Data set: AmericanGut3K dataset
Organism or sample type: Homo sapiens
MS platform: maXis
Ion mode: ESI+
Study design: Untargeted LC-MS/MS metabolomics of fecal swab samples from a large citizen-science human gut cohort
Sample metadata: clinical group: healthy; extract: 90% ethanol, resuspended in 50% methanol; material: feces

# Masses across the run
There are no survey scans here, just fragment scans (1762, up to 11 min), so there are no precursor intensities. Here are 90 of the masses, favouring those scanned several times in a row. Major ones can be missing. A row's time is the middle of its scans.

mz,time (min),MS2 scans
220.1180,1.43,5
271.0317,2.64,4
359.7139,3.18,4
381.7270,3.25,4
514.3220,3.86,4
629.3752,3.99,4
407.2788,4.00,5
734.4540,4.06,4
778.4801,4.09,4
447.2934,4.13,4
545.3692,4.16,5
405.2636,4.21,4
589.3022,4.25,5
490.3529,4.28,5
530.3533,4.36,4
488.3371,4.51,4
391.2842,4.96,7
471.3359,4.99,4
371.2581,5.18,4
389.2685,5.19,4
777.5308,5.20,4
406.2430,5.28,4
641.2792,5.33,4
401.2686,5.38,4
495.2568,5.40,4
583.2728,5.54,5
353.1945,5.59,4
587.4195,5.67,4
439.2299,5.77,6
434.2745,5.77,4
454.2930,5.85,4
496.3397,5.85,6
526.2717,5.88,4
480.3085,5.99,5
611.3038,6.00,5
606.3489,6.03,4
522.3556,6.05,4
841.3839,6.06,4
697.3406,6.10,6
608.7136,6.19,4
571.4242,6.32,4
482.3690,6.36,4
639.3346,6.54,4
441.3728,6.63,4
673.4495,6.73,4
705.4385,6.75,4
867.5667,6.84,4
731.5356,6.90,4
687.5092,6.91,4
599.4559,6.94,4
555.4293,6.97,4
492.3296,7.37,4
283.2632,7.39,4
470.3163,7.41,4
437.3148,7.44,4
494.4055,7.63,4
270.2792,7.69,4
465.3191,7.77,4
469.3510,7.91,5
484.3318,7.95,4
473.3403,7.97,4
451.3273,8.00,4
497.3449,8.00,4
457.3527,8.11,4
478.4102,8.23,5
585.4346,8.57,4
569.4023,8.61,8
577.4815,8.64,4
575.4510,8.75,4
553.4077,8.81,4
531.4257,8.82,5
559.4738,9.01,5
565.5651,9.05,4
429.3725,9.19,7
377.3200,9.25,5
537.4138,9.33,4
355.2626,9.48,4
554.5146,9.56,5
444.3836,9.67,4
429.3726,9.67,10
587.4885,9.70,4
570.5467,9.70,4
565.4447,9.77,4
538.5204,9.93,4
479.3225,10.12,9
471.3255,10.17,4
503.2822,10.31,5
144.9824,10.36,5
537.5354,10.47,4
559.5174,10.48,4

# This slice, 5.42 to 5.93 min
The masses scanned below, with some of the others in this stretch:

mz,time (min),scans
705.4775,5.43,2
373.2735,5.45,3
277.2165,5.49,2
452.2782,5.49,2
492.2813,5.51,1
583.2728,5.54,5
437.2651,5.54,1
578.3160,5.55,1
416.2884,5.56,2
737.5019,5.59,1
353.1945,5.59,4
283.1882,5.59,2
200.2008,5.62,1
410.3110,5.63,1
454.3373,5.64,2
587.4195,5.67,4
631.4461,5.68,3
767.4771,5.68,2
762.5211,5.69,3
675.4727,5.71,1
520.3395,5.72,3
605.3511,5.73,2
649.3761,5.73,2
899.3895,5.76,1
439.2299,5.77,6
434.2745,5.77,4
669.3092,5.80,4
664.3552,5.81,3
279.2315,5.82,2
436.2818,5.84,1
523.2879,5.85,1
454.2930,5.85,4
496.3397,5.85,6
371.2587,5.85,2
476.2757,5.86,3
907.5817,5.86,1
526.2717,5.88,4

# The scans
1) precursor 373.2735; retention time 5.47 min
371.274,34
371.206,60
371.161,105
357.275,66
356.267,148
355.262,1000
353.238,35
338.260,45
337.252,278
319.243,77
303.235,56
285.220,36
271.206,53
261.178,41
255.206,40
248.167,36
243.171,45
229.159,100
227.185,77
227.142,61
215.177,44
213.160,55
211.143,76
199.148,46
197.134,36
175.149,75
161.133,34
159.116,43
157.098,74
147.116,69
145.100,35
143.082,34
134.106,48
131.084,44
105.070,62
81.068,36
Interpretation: Composition C24H37O3+; not identified further. Confidence 1.00.
Assigned peaks:
355.262: C24H35O2+ (H2O lost)
337.252: C24H33O+ (2 H2O lost)
319.243: C24H31+ (3 H2O lost)
271.206: C19H27O+
229.159: C16H21O+
227.142: C16H19O+
199.148: C15H19+
175.149: C13H19+
159.116: C12H15+
147.116: C11H15+
131.084: C10H11+
105.070: C8H9+

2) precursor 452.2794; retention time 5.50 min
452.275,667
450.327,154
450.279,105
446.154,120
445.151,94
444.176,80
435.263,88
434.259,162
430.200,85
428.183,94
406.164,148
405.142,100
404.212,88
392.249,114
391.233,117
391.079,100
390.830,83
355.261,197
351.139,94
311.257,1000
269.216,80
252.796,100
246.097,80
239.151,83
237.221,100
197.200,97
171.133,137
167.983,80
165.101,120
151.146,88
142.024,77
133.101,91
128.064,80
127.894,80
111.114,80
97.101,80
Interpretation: [M+H]+ of LPE 16:1, C21H42NO7P (rule-based lipid annotation).
Assigned peaks:
452.275: C21H43NO7P+ precursor
355.261: C17H40O5P+ (C4H3NO2 lost)
311.257: C19H35O3+
237.221: C16H29O+
133.101: C10H13+
97.101: C7H13+

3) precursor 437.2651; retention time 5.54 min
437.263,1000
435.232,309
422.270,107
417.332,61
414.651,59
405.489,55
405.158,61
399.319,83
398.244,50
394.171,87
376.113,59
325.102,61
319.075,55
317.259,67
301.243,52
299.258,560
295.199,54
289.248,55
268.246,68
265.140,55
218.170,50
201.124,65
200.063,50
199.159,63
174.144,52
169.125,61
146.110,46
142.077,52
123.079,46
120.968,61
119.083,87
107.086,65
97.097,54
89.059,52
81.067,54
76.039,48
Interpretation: Ion formula probably C21H42O7P+. A better scan would help confirm this.

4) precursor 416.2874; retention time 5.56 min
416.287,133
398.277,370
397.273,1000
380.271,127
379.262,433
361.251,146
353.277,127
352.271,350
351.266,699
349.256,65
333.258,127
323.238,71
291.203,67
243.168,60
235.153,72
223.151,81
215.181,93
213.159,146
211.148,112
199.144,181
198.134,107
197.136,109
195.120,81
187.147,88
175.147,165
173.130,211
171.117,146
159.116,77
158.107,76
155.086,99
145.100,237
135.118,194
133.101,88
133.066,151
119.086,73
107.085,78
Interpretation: Losses from the precursor: CH2O2 + H2O to 352.271. Low-mass fragments fit 171.117 C13H15+, 159.116 C12H15+, 133.101 C10H13+, 107.085 C8H11+. Formula: undetermined. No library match.

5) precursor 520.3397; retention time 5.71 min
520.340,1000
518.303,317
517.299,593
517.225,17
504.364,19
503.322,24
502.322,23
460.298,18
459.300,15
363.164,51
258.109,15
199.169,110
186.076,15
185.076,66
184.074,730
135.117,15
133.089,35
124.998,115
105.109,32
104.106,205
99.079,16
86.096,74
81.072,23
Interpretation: Fragments are those of a lysophosphatidylcholine. Mass fits LPC 18:2, C26H50NO7P, as [M+H]+. The chain is known only by its carbons and double bonds.
Assigned peaks:
520.340: C26H51NO7P+ precursor
199.169: C12H23O2+
184.074: C5H15NO4P+
104.106: C5H14NO+
86.096: C5H12N+

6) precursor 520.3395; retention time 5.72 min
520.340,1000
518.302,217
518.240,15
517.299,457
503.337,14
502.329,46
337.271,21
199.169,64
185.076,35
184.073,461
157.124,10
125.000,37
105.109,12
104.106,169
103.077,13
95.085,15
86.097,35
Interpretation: [M+H]+ of LPC 18:2, C26H50NO7P (rule-based lipid annotation).
Assigned peaks:
520.340: C26H51NO7P+ precursor
502.329: C26H49NO6P+ (H2O lost)
337.271: C21H37O3+
199.169: C12H23O2+
184.073: C5H15NO4P+
125.000: C2H6O4P+
104.106: C5H14NO+

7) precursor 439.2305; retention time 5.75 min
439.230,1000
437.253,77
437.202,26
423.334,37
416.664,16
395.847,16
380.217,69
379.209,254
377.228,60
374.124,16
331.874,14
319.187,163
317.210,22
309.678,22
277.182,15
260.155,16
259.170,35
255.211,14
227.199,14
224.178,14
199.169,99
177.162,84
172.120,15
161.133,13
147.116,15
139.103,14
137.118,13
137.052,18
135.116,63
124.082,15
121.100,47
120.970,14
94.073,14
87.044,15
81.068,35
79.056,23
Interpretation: C21H36NaO8+; most likely C21H36O8 as [M+Na]+. No structure assigned. Confidence 0.94. Class: Carboxylic acids and derivatives.
Assigned peaks:
439.230: C21H36NaO8+ precursor
379.209: C19H32NaO6+ (C2H4O2 lost)
377.228: C20H34NaO5+ (CH2O3 lost)
319.187: C17H28NaO4+
255.211: C19H27+
227.199: C14H27O2+
199.169: C12H23O2+
147.116: C11H15+
135.116: C10H15+
121.100: C9H13+
87.044: C4H7O2+

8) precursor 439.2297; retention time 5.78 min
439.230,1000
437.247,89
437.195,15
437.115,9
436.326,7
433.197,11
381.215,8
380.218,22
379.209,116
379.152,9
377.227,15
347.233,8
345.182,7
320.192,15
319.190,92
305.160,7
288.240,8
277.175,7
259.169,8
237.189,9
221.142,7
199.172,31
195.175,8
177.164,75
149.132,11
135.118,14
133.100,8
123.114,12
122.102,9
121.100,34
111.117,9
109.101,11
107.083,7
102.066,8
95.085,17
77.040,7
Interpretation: C21H36NaO8+; most likely C21H36O8 as [M+Na]+. No structure assigned. Confidence 0.95. Class: Carboxylic acids and derivatives.
Assigned peaks:
439.230: C21H36NaO8+ precursor
379.209: C19H32NaO6+ (C2H4O2 lost)
319.190: C19H27O4+
305.160: C14H25O7+
277.175: C15H26NaO3+
195.175: C13H23O+
177.164: C13H21+
149.132: C11H17+
133.100: C10H13+
121.100: C9H13+
111.117: C8H15+
109.101: C8H13+
95.085: C7H11+

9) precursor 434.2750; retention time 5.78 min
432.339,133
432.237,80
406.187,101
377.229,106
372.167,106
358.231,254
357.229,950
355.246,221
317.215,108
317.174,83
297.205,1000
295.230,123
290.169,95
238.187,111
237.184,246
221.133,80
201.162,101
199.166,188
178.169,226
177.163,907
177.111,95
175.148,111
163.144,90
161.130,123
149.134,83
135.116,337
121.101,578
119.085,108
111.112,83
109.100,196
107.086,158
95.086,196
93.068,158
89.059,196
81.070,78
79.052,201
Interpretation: Elutes with scan 7, and the two masses fit one molecule, C21H36O8, as [M+Na]+ there and [M+NH4]+ here. So this ion is probably C21H40NO8+.
Possible structures for C21H36O8 [M+NH4]+ (probability):
[7-acetyloxy-4,4-bis(3-acetyloxypropyl)heptyl] acetate, CC(=O)OCCCC(CCCOC(C)=O)(CCCOC(C)=O)CCCOC(C)=O 0.07
[(2S,3S,4R)-2,3,4-triacetyloxytridecyl] acetate, CCCCCCCCCC(OC(C)=O)C(OC(C)=O)C(COC(C)=O)OC(C)=O 0.05
other 0.88
Assigned peaks:
355.246: C20H35O5+ (CH5NO3 lost)
317.174: C19H25O4+
297.205: C17H29O4+
237.184: C15H25O2+
221.133: C17H17+
201.162: C15H21+
177.163: C13H21+
177.111: C8H17O4+
175.148: C13H19+
135.116: C10H15+
121.101: C9H13+
119.085: C9H11+
109.100: C8H13+
107.086: C8H11+
95.086: C7H11+
89.059: C4H9O2+
81.070: C6H9+

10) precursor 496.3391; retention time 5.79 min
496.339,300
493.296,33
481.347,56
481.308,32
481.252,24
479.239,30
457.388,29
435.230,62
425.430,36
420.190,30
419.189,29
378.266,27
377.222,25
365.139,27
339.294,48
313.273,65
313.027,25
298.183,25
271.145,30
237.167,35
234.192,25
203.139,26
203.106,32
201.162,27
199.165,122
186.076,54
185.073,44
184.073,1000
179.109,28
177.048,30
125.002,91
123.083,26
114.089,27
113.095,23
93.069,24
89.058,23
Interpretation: Composition C24H51NO7P+; not identified further. Confidence 0.99. Class: Glycerophospholipids.
Assigned peaks:
496.339: C24H51NO7P+ precursor
313.273: C19H37O3+
184.073: C5H15NO4P+

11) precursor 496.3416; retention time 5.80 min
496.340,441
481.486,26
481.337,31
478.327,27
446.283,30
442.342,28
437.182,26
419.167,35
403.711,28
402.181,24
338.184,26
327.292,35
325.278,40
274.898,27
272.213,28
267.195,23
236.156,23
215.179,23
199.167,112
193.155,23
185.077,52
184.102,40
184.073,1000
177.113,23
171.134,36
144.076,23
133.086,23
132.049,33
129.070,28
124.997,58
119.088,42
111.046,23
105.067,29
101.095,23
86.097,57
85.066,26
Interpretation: Composition C24H51NO7P+; not identified further. Confidence 0.94. Class: Glycerophospholipids.
Assigned peaks:
496.340: C24H51NO7P+ precursor
184.073: C5H15NO4P+
86.097: C5H12N+

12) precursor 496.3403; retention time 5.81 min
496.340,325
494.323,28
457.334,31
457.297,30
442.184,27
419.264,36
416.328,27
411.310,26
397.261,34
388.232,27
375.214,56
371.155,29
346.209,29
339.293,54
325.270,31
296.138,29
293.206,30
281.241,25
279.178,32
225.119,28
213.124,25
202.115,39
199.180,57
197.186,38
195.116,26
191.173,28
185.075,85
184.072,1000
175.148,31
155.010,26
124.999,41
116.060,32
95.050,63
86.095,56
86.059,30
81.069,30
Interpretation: Composition C24H51NO7P+; not identified further. Confidence 0.98. Class: Glycerophospholipids.
Assigned peaks:
496.340: C24H51NO7P+ precursor
184.072: C5H15NO4P+
124.999: C2H6O4P+
86.095: C5H12N+

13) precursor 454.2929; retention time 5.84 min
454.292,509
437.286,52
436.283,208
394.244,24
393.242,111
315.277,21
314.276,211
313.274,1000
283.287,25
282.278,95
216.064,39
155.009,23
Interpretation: Level 3: LPE 16:0 | C21H44NO7P | [M+H]+.
Assigned peaks:
454.292: C21H45NO7P+ precursor
436.283: C21H43NO6P+ (H2O lost)
313.274: C19H37O3+
282.278: C18H36NO+

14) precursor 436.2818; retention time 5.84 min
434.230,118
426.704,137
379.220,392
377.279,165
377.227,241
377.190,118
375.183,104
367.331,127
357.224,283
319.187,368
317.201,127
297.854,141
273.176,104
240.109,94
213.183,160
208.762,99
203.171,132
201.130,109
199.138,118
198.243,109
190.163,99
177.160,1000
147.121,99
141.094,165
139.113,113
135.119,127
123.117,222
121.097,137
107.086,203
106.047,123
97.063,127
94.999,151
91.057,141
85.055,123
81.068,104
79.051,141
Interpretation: Low-mass fragments fit 123.117 C9H15+, 121.097 C4H13N2O2+, 107.086 C8H11+. Formula: undetermined. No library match.

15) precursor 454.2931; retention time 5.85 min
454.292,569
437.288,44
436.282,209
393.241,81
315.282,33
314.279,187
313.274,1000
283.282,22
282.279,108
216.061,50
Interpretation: Level 3: LPE 16:0 | C21H44NO7P | [M+H]+. The spectrum gives chain length, not branching or attachment site.
Assigned peaks:
454.292: C21H45NO7P+ precursor
436.282: C21H43NO6P+ (H2O lost)
393.241: C19H38O6P+ (C2H7NO lost)
313.274: C19H37O3+
282.279: C18H36NO+
216.061: C5H15NO6P+

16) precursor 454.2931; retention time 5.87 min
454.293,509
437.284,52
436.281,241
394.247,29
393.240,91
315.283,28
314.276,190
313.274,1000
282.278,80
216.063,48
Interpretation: lysophosphatidylethanolamine; LPE 16:0; C21H44NO7P; [M+H]+.
Assigned peaks:
454.293: C21H45NO7P+ precursor
436.281: C21H43NO6P+ (H2O lost)
393.240: C19H38O6P+ (C2H7NO lost)
313.274: C19H37O3+
282.278: C18H36NO+
216.063: C5H15NO6P+

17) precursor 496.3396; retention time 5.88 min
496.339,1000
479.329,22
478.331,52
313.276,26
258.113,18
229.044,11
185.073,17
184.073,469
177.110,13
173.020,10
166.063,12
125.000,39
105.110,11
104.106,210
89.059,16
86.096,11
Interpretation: Level 3: LPC 16:0 | C24H50NO7P | [M+H]+.
Assigned peaks:
496.339: C24H51NO7P+ precursor
478.331: C24H49NO6P+ (H2O lost)
184.073: C5H15NO4P+
125.000: C2H6O4P+
104.106: C5H14NO+

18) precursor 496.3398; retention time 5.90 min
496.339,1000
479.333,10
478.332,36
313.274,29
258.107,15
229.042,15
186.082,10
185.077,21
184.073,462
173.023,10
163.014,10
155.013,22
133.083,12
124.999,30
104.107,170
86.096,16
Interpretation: Level 3: LPC 16:0 | C24H50NO7P | [M+H]+.
Assigned peaks:
496.339: C24H51NO7P+ precursor
313.274: C19H37O3+
184.073: C5H15NO4P+
124.999: C2H6O4P+
104.107: C5H14NO+

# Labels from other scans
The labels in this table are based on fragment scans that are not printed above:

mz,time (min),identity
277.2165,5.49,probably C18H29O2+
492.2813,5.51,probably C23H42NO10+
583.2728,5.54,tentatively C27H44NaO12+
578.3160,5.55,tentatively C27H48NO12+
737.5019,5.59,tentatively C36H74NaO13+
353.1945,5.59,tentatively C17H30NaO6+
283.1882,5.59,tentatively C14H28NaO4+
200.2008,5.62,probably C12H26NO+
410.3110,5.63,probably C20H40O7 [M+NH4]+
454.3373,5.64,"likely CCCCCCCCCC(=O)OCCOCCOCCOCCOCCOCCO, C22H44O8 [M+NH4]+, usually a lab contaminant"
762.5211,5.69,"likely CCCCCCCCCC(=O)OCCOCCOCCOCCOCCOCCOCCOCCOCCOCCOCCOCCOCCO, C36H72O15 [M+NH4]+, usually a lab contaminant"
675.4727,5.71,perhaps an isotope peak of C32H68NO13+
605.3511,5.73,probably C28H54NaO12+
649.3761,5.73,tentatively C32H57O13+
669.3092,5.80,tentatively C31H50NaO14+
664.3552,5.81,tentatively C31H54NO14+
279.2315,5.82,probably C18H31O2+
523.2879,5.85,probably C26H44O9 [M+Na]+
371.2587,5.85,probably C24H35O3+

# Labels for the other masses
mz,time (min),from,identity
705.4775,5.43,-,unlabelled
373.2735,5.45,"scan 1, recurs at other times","C24H37O3+ (perhaps background, or a peak's tail)"
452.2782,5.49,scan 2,"LPE 16:1, C21H42NO7P [M+H]+"
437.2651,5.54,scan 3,tentatively C21H42O7P+
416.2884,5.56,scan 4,unlabelled
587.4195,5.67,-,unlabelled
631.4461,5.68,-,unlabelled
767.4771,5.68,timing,"probably [M+Na]+ of the molecule that gives 762.5211 (C36H72O15), usually a lab contaminant"
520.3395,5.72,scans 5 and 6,"LPC 18:2, C26H50NO7P [M+H]+"
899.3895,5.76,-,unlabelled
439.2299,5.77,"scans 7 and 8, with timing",probably [M+Na]+ of the molecule that gives 434.2745 (C21H36O8)
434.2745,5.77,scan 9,probably C21H36O8 [M+NH4]+
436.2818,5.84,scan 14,unlabelled
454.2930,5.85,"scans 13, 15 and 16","LPE 16:0, C21H44NO7P [M+H]+"
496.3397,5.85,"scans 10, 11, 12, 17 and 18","LPC 16:0, C24H50NO7P [M+H]+"
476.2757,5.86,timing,probably [M+Na]+ of the molecule that gives 454.2930 (LPE 16:0)
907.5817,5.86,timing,probably [2M+H]+ of the molecule that gives 454.2930 (LPE 16:0)
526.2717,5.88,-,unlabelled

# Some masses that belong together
- At 5.69 min, 2 masses probably come from one molecule, likely CCCCCCCCCC(=O)OCCOCCOCCOCCOCCOCCOCCOCCOCCOCCOCCOCCOCCO (C36H72O15), usually a lab contaminant: 762.5211 [M+NH4]+ and 767.4771 [M+Na]+.
- At 5.77 min, 2 masses probably come from one molecule, C21H36O8: 434.2745 [M+NH4]+ and 439.2299 [M+Na]+.
- At 5.85 min, 3 masses probably come from one molecule, LPE 16:0 (C21H44NO7P): 454.2930 [M+H]+, 476.2757 [M+Na]+ and 907.5817 [2M+H]+.